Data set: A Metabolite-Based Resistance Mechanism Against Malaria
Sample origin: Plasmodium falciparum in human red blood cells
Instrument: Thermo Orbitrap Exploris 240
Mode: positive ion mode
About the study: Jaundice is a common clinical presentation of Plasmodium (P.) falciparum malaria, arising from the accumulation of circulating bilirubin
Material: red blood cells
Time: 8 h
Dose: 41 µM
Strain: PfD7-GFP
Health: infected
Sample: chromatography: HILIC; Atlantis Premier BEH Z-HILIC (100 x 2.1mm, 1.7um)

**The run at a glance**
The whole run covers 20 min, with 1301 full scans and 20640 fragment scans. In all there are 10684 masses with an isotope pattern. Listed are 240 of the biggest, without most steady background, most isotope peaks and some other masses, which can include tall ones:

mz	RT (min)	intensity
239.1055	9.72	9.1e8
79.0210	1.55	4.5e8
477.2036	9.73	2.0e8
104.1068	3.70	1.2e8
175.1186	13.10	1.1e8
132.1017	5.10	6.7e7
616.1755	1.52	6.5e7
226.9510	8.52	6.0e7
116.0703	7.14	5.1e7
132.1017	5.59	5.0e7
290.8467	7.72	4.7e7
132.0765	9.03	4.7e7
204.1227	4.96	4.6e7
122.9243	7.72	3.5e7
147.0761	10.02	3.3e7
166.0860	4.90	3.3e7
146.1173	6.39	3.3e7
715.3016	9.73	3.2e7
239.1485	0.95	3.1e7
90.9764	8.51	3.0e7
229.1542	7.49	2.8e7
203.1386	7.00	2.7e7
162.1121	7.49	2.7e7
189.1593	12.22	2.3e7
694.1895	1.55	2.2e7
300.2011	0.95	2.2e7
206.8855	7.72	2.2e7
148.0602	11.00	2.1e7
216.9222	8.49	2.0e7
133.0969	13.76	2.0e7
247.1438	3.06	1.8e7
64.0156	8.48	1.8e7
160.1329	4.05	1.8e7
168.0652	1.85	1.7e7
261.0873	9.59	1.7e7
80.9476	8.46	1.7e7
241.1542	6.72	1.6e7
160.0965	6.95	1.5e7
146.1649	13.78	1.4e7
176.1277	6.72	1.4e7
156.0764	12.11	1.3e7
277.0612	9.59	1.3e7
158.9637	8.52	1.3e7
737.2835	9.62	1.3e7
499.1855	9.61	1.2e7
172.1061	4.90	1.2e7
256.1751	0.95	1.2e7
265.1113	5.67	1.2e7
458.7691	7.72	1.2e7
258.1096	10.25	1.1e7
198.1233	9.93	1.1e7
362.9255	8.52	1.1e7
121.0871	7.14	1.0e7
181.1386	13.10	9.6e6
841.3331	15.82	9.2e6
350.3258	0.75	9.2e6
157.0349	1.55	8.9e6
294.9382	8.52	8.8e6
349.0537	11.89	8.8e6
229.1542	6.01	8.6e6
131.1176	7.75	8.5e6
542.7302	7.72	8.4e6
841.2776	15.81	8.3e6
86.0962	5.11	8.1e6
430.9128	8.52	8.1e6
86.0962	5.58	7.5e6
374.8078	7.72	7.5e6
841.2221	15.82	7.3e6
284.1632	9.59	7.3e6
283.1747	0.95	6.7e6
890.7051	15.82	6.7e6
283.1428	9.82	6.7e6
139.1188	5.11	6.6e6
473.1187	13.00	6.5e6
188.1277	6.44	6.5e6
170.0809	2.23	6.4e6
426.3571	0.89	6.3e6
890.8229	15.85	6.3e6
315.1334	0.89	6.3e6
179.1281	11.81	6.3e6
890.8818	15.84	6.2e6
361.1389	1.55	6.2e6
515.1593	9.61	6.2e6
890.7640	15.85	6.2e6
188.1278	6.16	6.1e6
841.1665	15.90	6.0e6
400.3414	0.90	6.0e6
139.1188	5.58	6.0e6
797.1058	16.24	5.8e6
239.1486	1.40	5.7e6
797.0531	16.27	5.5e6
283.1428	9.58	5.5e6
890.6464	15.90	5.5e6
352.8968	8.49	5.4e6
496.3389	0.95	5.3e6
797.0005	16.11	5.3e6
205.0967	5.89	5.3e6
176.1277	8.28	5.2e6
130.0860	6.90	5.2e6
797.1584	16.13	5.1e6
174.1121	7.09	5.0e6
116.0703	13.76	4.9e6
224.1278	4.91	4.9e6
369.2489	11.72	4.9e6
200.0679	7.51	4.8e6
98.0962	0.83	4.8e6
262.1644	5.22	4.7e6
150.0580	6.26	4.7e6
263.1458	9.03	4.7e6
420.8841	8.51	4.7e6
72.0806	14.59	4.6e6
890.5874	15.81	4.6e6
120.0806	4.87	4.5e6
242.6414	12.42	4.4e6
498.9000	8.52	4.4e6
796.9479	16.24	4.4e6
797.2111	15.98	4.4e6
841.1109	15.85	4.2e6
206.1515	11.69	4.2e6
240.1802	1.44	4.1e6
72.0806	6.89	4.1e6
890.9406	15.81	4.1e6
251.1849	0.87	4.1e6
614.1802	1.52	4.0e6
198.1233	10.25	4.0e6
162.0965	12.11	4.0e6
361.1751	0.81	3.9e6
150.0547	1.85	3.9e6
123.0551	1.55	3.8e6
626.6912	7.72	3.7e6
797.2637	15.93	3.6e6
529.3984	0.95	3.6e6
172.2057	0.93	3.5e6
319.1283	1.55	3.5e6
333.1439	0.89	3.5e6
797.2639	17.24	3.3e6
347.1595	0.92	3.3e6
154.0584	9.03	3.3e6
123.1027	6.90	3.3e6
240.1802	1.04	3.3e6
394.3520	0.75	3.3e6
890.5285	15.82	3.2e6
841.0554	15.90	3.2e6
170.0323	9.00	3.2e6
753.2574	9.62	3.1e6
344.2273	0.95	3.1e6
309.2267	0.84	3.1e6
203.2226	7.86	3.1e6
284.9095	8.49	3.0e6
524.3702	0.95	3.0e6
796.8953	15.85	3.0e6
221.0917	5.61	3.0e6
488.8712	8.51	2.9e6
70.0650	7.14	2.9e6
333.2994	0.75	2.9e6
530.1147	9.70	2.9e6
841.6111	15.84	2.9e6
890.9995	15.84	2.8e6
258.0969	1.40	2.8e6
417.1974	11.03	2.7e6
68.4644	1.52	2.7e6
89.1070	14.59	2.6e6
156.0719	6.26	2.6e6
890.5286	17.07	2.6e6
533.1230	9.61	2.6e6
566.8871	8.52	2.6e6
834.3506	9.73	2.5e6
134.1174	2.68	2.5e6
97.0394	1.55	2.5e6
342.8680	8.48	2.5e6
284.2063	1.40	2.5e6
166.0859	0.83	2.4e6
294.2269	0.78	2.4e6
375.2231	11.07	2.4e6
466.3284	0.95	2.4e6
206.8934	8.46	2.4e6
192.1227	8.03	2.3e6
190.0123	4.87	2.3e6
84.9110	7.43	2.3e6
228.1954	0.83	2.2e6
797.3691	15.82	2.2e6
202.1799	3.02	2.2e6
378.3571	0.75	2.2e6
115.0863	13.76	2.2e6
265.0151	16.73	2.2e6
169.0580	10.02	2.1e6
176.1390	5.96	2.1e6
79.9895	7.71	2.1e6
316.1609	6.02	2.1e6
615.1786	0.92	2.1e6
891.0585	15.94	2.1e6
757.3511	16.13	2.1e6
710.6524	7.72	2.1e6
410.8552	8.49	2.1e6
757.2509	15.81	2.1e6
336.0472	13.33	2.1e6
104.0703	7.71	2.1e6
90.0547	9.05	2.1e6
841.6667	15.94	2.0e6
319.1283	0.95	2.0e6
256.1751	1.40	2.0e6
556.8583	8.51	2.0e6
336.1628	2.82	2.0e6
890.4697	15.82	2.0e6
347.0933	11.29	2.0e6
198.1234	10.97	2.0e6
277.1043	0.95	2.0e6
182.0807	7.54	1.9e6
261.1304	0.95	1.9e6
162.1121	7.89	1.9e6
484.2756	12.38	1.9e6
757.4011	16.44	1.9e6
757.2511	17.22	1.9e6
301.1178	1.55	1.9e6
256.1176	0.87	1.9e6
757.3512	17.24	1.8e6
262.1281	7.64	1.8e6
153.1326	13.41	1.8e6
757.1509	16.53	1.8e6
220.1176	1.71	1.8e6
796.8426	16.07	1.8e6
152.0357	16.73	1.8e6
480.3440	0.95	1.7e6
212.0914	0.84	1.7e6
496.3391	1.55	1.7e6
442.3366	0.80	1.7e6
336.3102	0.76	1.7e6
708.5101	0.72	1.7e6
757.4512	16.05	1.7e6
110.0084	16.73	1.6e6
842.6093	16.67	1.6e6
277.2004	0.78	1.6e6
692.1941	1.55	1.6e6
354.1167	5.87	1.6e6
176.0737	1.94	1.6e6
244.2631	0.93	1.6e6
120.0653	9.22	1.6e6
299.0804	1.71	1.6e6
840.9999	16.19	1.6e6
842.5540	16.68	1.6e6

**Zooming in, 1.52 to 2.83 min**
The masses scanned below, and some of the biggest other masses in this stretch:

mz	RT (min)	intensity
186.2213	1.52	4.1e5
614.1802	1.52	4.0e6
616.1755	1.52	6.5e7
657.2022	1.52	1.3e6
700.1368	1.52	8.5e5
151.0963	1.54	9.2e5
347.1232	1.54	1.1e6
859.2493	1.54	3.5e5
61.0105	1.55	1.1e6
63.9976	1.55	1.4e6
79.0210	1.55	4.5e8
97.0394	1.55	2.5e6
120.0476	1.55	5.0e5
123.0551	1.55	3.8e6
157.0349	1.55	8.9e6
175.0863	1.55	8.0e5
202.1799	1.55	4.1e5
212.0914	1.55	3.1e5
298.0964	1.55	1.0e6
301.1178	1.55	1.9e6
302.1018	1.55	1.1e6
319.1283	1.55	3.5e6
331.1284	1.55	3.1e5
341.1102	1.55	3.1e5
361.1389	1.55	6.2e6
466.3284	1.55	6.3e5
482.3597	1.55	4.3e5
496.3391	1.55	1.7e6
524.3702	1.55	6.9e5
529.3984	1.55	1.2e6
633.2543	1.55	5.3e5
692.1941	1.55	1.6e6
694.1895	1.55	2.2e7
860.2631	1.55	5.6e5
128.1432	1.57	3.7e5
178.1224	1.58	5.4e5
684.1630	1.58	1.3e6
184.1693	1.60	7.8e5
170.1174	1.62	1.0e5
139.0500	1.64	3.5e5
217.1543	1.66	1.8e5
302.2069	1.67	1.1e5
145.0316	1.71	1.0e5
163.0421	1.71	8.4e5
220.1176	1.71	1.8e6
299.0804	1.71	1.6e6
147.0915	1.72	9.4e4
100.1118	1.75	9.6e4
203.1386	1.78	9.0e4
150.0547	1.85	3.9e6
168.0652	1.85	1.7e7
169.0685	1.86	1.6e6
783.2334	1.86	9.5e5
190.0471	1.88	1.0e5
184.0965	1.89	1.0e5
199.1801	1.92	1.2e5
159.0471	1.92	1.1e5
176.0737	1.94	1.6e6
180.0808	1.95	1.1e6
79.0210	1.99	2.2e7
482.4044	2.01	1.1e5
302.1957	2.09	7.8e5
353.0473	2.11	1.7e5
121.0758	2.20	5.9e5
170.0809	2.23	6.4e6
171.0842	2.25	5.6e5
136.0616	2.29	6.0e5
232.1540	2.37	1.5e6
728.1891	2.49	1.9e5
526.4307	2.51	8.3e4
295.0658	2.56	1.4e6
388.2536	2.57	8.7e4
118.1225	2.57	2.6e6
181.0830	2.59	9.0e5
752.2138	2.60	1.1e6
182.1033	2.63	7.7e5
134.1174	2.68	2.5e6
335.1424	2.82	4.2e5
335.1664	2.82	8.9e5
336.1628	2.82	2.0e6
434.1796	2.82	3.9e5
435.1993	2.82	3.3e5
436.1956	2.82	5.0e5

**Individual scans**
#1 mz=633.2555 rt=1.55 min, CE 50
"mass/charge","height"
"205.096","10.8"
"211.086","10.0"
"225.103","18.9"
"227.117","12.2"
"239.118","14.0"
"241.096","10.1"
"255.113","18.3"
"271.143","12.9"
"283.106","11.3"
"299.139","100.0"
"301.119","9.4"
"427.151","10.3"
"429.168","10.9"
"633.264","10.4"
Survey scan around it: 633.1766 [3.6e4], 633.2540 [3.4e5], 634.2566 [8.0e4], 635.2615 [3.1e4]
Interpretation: Best ion formula, uncertain: C33H37N4O9+. The call may need more than this one scan.
Peak assignments:
- m/z 205.096 C11H13N2O2+
- m/z 211.086 C13H11N2O+
- m/z 225.103 C14H13N2O+
- m/z 227.117 C14H15N2O+
- m/z 239.118 C15H15N2O+
- m/z 241.096 C14H13N2O2+
- m/z 255.113 C15H15N2O2+
- m/z 271.143 C16H19N2O2+
- m/z 299.139 C17H19N2O3+
- m/z 427.151 C25H21N3O4+•
- m/z 429.168 C25H23N3O4+•

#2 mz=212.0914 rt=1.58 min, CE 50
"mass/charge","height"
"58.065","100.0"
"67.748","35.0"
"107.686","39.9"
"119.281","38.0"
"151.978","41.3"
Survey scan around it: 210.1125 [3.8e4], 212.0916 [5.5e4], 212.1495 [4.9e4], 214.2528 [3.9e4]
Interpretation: Ion formula C10H14NO4+; adduct and structure open. This scan alone may not settle the call.

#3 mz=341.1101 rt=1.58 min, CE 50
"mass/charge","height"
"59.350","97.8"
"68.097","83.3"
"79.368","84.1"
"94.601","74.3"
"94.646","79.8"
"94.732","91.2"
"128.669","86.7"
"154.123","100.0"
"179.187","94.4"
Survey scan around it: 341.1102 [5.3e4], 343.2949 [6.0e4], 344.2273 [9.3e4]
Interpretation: Ion formula C16H18N2NaO5+; adduct and structure open. Another ion of the same compound would help confirm this. Much of the strong signal is not assigned to this ion.

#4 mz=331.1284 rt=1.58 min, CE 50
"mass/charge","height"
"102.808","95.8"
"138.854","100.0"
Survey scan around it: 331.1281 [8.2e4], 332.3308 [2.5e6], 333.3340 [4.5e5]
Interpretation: Ion formula C17H19N2O5+; adduct and structure open. This scan alone may not settle the call. Much of the strong signal is not assigned to this ion.

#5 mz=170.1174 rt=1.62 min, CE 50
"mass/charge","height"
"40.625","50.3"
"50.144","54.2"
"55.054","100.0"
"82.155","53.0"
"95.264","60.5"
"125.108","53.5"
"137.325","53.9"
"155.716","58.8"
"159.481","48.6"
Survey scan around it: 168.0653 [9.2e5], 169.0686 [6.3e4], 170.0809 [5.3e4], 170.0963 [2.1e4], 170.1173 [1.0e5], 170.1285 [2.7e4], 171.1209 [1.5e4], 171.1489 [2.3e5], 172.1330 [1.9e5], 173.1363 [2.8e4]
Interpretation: Ion formula C9H16NO2+; adduct and structure open. This scan alone may not settle the call. Much of the strong signal is not assigned to this ion.

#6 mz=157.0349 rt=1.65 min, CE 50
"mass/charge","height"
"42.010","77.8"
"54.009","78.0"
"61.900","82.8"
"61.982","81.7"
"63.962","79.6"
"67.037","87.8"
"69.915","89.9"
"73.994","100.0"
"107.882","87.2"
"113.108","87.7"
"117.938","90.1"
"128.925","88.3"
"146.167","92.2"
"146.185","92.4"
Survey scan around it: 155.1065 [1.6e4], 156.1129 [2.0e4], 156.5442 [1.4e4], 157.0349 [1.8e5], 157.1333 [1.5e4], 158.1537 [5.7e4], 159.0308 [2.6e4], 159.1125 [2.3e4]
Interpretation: Ion formula C4H13O2S2+; adduct and structure open. This scan alone may not settle the call. Much of the strong signal is not assigned to this ion.

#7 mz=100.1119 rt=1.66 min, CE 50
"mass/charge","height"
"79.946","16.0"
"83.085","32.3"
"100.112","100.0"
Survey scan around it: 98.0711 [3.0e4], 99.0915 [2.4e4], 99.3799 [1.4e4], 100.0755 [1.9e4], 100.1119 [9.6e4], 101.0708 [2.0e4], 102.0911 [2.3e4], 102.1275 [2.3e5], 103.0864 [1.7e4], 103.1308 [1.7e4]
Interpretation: Ion formula C6H14N+; adduct and structure open. This scan alone may not settle the call.
Peak assignments:
- m/z 83.085 C6H11+ (loss of NH3)
- m/z 100.112 precursor

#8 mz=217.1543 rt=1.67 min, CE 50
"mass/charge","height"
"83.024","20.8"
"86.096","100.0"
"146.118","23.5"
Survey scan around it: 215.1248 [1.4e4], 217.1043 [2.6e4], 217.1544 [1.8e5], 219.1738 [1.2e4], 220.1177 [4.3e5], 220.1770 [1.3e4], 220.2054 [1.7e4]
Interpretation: Likely formula C10H20N2O3 ([M+H]+, ion C10H21N2O3+). Likely class: Carboxylic acids and derivatives.
Peak assignments:
- m/z 83.024 C3H3N2O+
- m/z 86.096 C5H12N+ (loss of C5H9NO3)
- m/z 146.118 C7H16NO2+ (loss of C3H5NO)
Structure candidates for C10H20N2O3 [M+H]+, most likely first:
- 0.11 COC(=O)C(CC(C)C)NC(=O)C(C)N (in silico)
- 0.89 other

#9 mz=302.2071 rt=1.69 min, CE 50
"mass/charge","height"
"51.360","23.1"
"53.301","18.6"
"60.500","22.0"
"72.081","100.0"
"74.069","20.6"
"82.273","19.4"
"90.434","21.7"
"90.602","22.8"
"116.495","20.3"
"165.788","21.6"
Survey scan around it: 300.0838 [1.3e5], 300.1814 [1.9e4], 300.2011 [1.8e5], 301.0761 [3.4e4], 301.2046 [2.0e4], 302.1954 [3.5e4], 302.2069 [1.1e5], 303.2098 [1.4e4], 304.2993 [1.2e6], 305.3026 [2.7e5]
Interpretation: Best ion formula, uncertain: C14H28N3O4+. This scan alone may not settle the call. Much of the strong signal is not assigned to this ion.

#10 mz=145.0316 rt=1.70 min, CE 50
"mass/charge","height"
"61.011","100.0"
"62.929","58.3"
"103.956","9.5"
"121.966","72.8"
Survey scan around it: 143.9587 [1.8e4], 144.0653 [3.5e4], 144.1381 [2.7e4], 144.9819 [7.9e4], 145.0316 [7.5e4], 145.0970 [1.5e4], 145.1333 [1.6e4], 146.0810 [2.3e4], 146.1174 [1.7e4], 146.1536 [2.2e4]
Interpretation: Reads as inorganic or metal-containing ion. The spectrum may be mixed.

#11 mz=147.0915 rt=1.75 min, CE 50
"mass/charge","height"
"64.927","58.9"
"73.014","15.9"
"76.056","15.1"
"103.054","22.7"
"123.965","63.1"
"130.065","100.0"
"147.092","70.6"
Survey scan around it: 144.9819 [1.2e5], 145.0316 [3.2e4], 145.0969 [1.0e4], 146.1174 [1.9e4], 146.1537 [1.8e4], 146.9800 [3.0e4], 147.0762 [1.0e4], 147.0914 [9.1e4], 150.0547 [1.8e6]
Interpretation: Best ion formula, uncertain: C9H11N2+.

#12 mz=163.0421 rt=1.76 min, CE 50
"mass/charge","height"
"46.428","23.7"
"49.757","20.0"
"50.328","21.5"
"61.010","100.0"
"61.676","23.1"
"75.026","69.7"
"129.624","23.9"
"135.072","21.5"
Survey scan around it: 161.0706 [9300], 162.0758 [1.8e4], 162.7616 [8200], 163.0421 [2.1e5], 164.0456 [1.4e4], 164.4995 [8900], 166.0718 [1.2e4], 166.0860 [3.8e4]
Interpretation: Likely formula C6H10O3S ([M+H]+, ion C6H11O3S+).
Peak assignments:
- m/z 61.010 C2H5S+ (loss of C4H6O3)
- m/z 75.026 C3H7S+ (loss of C3H4O3)
Structure candidates for C6H10O3S [M+H]+, most likely first:
- 0.33 CSC(=O)C(C)OC(C)=O
- 0.67 other

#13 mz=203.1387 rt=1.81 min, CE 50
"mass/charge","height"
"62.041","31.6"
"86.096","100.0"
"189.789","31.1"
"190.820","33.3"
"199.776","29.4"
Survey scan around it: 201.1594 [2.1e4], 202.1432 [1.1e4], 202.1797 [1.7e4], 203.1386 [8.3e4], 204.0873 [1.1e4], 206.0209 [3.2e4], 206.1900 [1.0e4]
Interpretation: Best ion formula, uncertain: C9H19N2O3+. Much of the strong signal is not assigned to this ion.

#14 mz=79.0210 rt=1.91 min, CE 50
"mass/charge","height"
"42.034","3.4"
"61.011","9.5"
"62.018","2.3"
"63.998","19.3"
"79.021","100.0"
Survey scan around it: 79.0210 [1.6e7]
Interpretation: Likely Dimethyl sulfoxide, C[S+](C)[O-] (C2H6OS, [M+H]+).
Peak assignments:
- m/z 61.011 C2H5S+ (loss of H2O)
- m/z 79.021 precursor
Structure candidates for C2H6OS [M+H]+, most likely first:
- 0.77 Dimethyl sulfoxide, C[S+](C)[O-]
- 0.23 other

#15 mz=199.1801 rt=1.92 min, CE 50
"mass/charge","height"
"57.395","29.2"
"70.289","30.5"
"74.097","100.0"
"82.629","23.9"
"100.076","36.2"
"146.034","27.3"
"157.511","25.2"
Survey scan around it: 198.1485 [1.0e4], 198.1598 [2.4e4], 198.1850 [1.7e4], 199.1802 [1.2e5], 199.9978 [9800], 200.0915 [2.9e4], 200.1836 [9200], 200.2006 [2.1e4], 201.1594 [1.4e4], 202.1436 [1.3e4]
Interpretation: Likely formula C11H22N2O ([M+H]+, ion C11H23N2O+). Likely class: Organic carbonic acids and derivatives.
Peak assignments:
- m/z 74.097 C4H12N+ (loss of C7H11NO)
- m/z 100.076 C5H10NO+ (loss of C6H13N)
Structure candidates for C11H22N2O [M+H]+, most likely first:
- 0.37 3-cyclohexyl-1,1-diethylurea, CCN(CC)C(=O)NC1CCCCC1
- 0.63 other

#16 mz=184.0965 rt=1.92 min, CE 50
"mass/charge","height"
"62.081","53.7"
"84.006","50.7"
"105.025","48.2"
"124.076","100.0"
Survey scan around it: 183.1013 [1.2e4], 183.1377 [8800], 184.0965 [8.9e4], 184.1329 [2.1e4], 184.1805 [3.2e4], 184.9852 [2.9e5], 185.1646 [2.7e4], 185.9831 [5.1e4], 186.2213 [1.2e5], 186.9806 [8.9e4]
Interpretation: Likely formula C9H13NO3 ([M+H]+, ion C9H14NO3+). Much of the strong signal is not assigned to this ion.

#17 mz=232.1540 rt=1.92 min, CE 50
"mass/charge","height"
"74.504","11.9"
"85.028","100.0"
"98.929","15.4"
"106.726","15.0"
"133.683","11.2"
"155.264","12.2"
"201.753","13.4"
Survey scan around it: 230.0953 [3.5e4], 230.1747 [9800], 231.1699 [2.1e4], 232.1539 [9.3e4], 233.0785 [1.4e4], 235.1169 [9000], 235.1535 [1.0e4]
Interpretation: Ion formula C11H22NO4+; adduct and structure open. This scan alone may not settle the call.
Peak assignments:
- m/z 85.028 C4H5O2+ (loss of C7H17NO2)

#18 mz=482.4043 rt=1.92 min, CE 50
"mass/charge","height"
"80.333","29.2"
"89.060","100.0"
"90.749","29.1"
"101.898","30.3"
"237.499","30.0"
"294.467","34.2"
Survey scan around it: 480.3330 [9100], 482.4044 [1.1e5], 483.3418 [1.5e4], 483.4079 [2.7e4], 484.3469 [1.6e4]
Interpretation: Ion formula C25H56NO7+; adduct and structure open. This scan alone may not settle the call. Much of the strong signal is not assigned to this ion.

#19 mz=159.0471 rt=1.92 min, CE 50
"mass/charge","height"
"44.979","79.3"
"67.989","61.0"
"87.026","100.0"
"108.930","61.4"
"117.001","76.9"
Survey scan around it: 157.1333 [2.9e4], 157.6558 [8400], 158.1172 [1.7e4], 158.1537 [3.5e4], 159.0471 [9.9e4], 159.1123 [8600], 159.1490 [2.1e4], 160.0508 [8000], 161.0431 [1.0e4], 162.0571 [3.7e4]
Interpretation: Best ion formula, uncertain: C7H11O2S+.
Peak assignments:
- m/z 44.979 CHS+ (loss of C6H10O2)
- m/z 67.989 C3O2+•
- m/z 87.026 C4H7S+ (loss of C3H4O2)
Structure candidates for C7H10O2S [M+H]+, most likely first:
- 0.39 CC(=O)SC1=C(C)OCC1
- 0.61 other

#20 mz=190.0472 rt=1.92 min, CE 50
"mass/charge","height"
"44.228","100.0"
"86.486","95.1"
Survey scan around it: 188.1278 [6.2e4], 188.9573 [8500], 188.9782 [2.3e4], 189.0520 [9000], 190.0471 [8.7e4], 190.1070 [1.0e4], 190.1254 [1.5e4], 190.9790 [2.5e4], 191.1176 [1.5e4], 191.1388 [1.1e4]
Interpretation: Ion formula C8H9NNaO3+; adduct and structure open. Another ion of the same compound would help confirm this. Much of the strong signal is not assigned to this ion.

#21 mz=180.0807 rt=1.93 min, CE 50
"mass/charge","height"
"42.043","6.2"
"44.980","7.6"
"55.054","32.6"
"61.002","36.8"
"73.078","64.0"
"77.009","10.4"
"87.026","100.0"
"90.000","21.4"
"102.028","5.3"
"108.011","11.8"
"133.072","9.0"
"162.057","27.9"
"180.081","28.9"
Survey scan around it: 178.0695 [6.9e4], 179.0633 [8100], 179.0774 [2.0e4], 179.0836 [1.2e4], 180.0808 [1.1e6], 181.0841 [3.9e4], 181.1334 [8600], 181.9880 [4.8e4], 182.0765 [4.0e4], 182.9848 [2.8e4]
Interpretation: Best ion formula, uncertain: C13H10N+. Possibly formed in the source. Much of the strong signal is not assigned to this ion.

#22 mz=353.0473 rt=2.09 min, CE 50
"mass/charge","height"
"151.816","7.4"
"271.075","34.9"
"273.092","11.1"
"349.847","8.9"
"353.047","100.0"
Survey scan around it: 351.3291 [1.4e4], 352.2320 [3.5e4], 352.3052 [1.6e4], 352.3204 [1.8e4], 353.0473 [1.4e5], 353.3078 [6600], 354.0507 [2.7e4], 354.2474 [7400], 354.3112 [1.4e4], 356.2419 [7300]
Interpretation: Best ion formula, uncertain: C19H13O5S+.
Peak assignments:
- m/z 271.075 C19H11O2+ (loss of H2O3S)
- m/z 273.092 C19H13O2+ (loss of SO3)
- m/z 353.047 precursor

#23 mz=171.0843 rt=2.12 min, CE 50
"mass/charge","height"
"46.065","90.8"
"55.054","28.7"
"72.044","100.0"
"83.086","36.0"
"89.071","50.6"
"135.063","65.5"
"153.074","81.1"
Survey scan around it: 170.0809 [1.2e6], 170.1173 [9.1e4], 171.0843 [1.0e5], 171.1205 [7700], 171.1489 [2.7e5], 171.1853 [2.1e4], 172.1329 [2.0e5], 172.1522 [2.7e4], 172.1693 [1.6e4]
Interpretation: Likely pyridoxine, Cc1ncc(CO)c(CO)c1O (C8H11NO3, [M+H]+). Likely class: Pyridines and derivatives. The selected precursor is its M+1 isotope peak. The spectrum may be mixed.

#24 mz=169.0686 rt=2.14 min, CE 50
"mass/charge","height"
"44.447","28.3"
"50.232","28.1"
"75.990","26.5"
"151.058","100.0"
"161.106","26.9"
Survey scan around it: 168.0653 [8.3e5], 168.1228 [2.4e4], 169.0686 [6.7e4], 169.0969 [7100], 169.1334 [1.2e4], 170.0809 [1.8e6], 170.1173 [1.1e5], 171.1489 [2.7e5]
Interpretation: Ion formula C8H10NO3+; adduct and structure open. The selected precursor is its M+1 isotope peak.

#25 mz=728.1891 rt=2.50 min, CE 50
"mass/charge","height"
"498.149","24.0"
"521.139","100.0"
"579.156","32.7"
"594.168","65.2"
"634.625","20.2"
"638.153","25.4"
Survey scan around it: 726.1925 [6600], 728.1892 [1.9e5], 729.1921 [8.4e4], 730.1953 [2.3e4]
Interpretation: Formula candidates: C24H42NO22S+ 0.71; C38H35NO12P+ 0.23. The first would be C24H41NO22S as [M+H]+. Under C24H42NO22S+: assigned product ions: 594.168 C20H36NO17S+, 579.156 C23H31O17+, 498.149 C15H32NO15S+.

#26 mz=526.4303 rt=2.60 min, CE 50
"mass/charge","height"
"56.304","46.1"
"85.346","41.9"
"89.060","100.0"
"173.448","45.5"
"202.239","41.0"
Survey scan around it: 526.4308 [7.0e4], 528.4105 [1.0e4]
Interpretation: Best ion formula, uncertain: C27H60NO8+. This scan alone may not settle the call. Much of the strong signal is not assigned to this ion.

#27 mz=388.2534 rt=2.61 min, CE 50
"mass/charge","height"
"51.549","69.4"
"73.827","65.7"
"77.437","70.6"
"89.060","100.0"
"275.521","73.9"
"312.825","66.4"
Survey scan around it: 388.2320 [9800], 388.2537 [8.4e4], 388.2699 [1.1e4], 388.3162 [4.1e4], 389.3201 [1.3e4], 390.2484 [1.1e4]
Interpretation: Best ion formula, uncertain: C16H38NO9+. This scan alone may not settle the call. Much of the strong signal is not assigned to this ion.

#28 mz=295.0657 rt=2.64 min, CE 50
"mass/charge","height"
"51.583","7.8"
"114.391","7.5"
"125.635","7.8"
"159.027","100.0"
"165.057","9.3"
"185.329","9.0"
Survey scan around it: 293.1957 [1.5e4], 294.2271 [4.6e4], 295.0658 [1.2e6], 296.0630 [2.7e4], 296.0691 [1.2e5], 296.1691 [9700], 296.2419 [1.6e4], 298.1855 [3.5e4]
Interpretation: Best ion formula, uncertain: C10H8N8NaO2+. This scan alone may not settle the call.
Peak assignments:
- m/z 159.027 C5H4N4NaO+ (loss of C5H4N4O)

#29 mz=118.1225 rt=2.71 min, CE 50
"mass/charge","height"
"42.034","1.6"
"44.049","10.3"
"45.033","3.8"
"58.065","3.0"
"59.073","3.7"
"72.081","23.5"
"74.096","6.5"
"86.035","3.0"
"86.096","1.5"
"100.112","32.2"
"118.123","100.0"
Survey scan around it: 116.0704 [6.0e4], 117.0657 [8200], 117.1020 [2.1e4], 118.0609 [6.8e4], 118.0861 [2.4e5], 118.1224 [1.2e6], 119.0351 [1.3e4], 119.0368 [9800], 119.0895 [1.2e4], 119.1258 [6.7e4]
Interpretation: [M+H]+ of N,N-Diethylethanolamine (C6H15NO); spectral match. C(C)N(CC)CCO. Compound class: Organonitrogen compounds.
Peak assignments:
- m/z 44.049 C2H6N+ (loss of C4H10O)
- m/z 45.033 C2H5O+ (loss of C4H11N)
- m/z 72.081 C4H10N+ (loss of C2H6O)
- m/z 74.096 C4H12N+ (loss of C2H4O)
- m/z 100.112 C6H14N+ (loss of H2O)
- m/z 118.123 precursor

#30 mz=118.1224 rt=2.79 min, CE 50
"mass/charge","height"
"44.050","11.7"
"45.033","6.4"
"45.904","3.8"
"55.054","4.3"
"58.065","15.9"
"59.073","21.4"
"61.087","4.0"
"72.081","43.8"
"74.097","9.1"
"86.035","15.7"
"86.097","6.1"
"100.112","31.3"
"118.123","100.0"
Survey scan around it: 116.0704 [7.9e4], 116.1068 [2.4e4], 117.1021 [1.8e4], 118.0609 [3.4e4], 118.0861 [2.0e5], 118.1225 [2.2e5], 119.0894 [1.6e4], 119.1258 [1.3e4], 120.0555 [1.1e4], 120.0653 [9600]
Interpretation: Tentative: N,N-Diethylethanolamine (C6H15NO, [M+H]+), CCN(CC)CCO, or a close isomer. (Organic nitrogen compounds > Organonitrogen compounds).
Peak assignments:
- m/z 44.050 C2H6N+ (loss of C4H10O)
- m/z 45.033 C2H5O+ (loss of C4H11N)
- m/z 58.065 C3H8N+ (loss of C3H8O)
- m/z 72.081 C4H10N+ (loss of C2H6O)
- m/z 74.097 C4H12N+ (loss of C2H4O)
- m/z 100.112 C6H14N+ (loss of H2O)
- m/z 118.123 precursor

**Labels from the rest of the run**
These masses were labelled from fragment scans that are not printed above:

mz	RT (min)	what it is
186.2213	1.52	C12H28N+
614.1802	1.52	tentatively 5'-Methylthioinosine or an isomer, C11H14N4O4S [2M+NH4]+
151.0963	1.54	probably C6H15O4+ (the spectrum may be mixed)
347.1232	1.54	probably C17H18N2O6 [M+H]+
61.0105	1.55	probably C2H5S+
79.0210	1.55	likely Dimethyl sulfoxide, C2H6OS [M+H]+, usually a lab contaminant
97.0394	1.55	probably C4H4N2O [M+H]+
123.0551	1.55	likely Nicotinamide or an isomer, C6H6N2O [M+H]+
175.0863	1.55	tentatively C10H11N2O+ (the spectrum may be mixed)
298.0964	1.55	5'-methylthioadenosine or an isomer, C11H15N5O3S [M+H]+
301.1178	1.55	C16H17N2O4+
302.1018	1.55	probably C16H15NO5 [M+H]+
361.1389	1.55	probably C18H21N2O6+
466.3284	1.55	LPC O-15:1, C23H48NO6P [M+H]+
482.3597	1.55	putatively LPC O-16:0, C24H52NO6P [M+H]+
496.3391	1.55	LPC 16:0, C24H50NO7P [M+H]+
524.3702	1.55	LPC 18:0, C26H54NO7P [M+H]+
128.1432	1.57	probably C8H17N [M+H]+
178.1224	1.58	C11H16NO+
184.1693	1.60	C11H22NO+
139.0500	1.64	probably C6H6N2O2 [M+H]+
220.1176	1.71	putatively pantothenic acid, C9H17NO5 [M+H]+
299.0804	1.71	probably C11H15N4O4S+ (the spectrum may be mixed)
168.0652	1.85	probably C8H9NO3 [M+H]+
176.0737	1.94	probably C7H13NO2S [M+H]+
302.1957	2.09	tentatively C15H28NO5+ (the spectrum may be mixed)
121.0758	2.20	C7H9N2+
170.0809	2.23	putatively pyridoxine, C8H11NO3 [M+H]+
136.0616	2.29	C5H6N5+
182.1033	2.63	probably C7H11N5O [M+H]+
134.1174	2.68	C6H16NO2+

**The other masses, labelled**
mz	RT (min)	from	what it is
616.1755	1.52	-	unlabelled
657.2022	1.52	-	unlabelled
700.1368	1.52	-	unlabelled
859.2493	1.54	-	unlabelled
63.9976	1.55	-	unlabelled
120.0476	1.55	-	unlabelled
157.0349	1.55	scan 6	probably C4H13O2S2+ (the spectrum may be mixed)
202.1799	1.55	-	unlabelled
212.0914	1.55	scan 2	probably C10H14NO4+
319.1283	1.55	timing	probably [M+NH4]+ of the molecule that gives 302.1018 (C16H15NO5)
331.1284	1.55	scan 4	probably C17H19N2O5+ (the spectrum may be mixed)
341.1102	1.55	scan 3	probably C16H18N2NaO5+ (the spectrum may be mixed)
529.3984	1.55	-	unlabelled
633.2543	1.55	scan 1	tentatively C33H37N4O9+
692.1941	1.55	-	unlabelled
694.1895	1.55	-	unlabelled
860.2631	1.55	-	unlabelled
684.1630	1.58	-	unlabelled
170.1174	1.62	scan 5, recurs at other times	probably C9H16NO2+ (the spectrum may be mixed) (perhaps background, or a peak's tail)
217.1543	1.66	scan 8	probably C10H20N2O3 [M+H]+
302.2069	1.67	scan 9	tentatively C14H28N3O4+ (the spectrum may be mixed)
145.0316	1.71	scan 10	probably an inorganic or metal-containing ion
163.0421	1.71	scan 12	probably C6H10O3S [M+H]+
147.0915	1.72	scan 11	tentatively C9H11N2+
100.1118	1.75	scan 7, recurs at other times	probably C6H14N+ (perhaps background, or a peak's tail)
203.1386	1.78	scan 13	tentatively C9H19N2O3+ (the spectrum may be mixed)
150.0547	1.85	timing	probably [M+H-H2O]+ of the molecule that gives 168.0652 (C8H9NO3)
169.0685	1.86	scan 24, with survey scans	probably an isotope peak of 168.0652
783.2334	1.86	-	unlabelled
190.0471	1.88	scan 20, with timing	probably [M+Na]+ of the molecule that gives 168.0652 (C8H9NO3)
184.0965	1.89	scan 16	probably C9H13NO3 [M+H]+ (the spectrum may be mixed)
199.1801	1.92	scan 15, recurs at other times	probably C11H22N2O [M+H]+ (perhaps background, or a peak's tail)
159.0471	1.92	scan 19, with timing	probably [M+H-NH3]+ of the molecule that gives 176.0737 (C7H13NO2S)
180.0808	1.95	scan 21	tentatively C13H10N+ (the spectrum may be mixed)
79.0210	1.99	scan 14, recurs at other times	likely Dimethyl sulfoxide, C2H6OS [M+H]+, usually a lab contaminant (perhaps background, or a peak's tail)
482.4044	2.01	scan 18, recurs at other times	probably C25H56NO7+ (the spectrum may be mixed) (perhaps background, or a peak's tail)
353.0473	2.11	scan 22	tentatively C19H13O5S+
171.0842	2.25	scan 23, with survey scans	probably an isotope peak of 170.0809
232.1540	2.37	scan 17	probably C11H22NO4+
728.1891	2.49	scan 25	unlabelled
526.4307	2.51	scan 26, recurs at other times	tentatively C27H60NO8+ (the spectrum may be mixed) (perhaps background, or a peak's tail)
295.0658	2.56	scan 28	tentatively C10H8N8NaO2+
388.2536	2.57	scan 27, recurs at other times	tentatively C16H38NO9+ (the spectrum may be mixed) (perhaps background, or a peak's tail)
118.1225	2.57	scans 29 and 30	putatively N,N-Diethylethanolamine, C6H15NO [M+H]+, usually a lab contaminant
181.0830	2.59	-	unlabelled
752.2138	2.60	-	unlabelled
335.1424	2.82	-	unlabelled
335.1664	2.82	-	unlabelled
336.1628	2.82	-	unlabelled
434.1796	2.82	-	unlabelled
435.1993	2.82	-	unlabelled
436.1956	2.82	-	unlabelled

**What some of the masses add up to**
- At 1.55 min, 2 masses probably come from one molecule, C16H15NO5: 302.1018 [M+H]+ and 319.1283 [M+NH4]+.
- At 1.85 min, 3 masses probably come from one molecule, C8H9NO3: 168.0652 [M+H]+, 190.0471 [M+Na]+ and 150.0547 [M+H-H2O]+.
- At 1.94 min, 2 masses probably come from one molecule, C7H13NO2S: 176.0737 [M+H]+ and 159.0471 [M+H-NH3]+.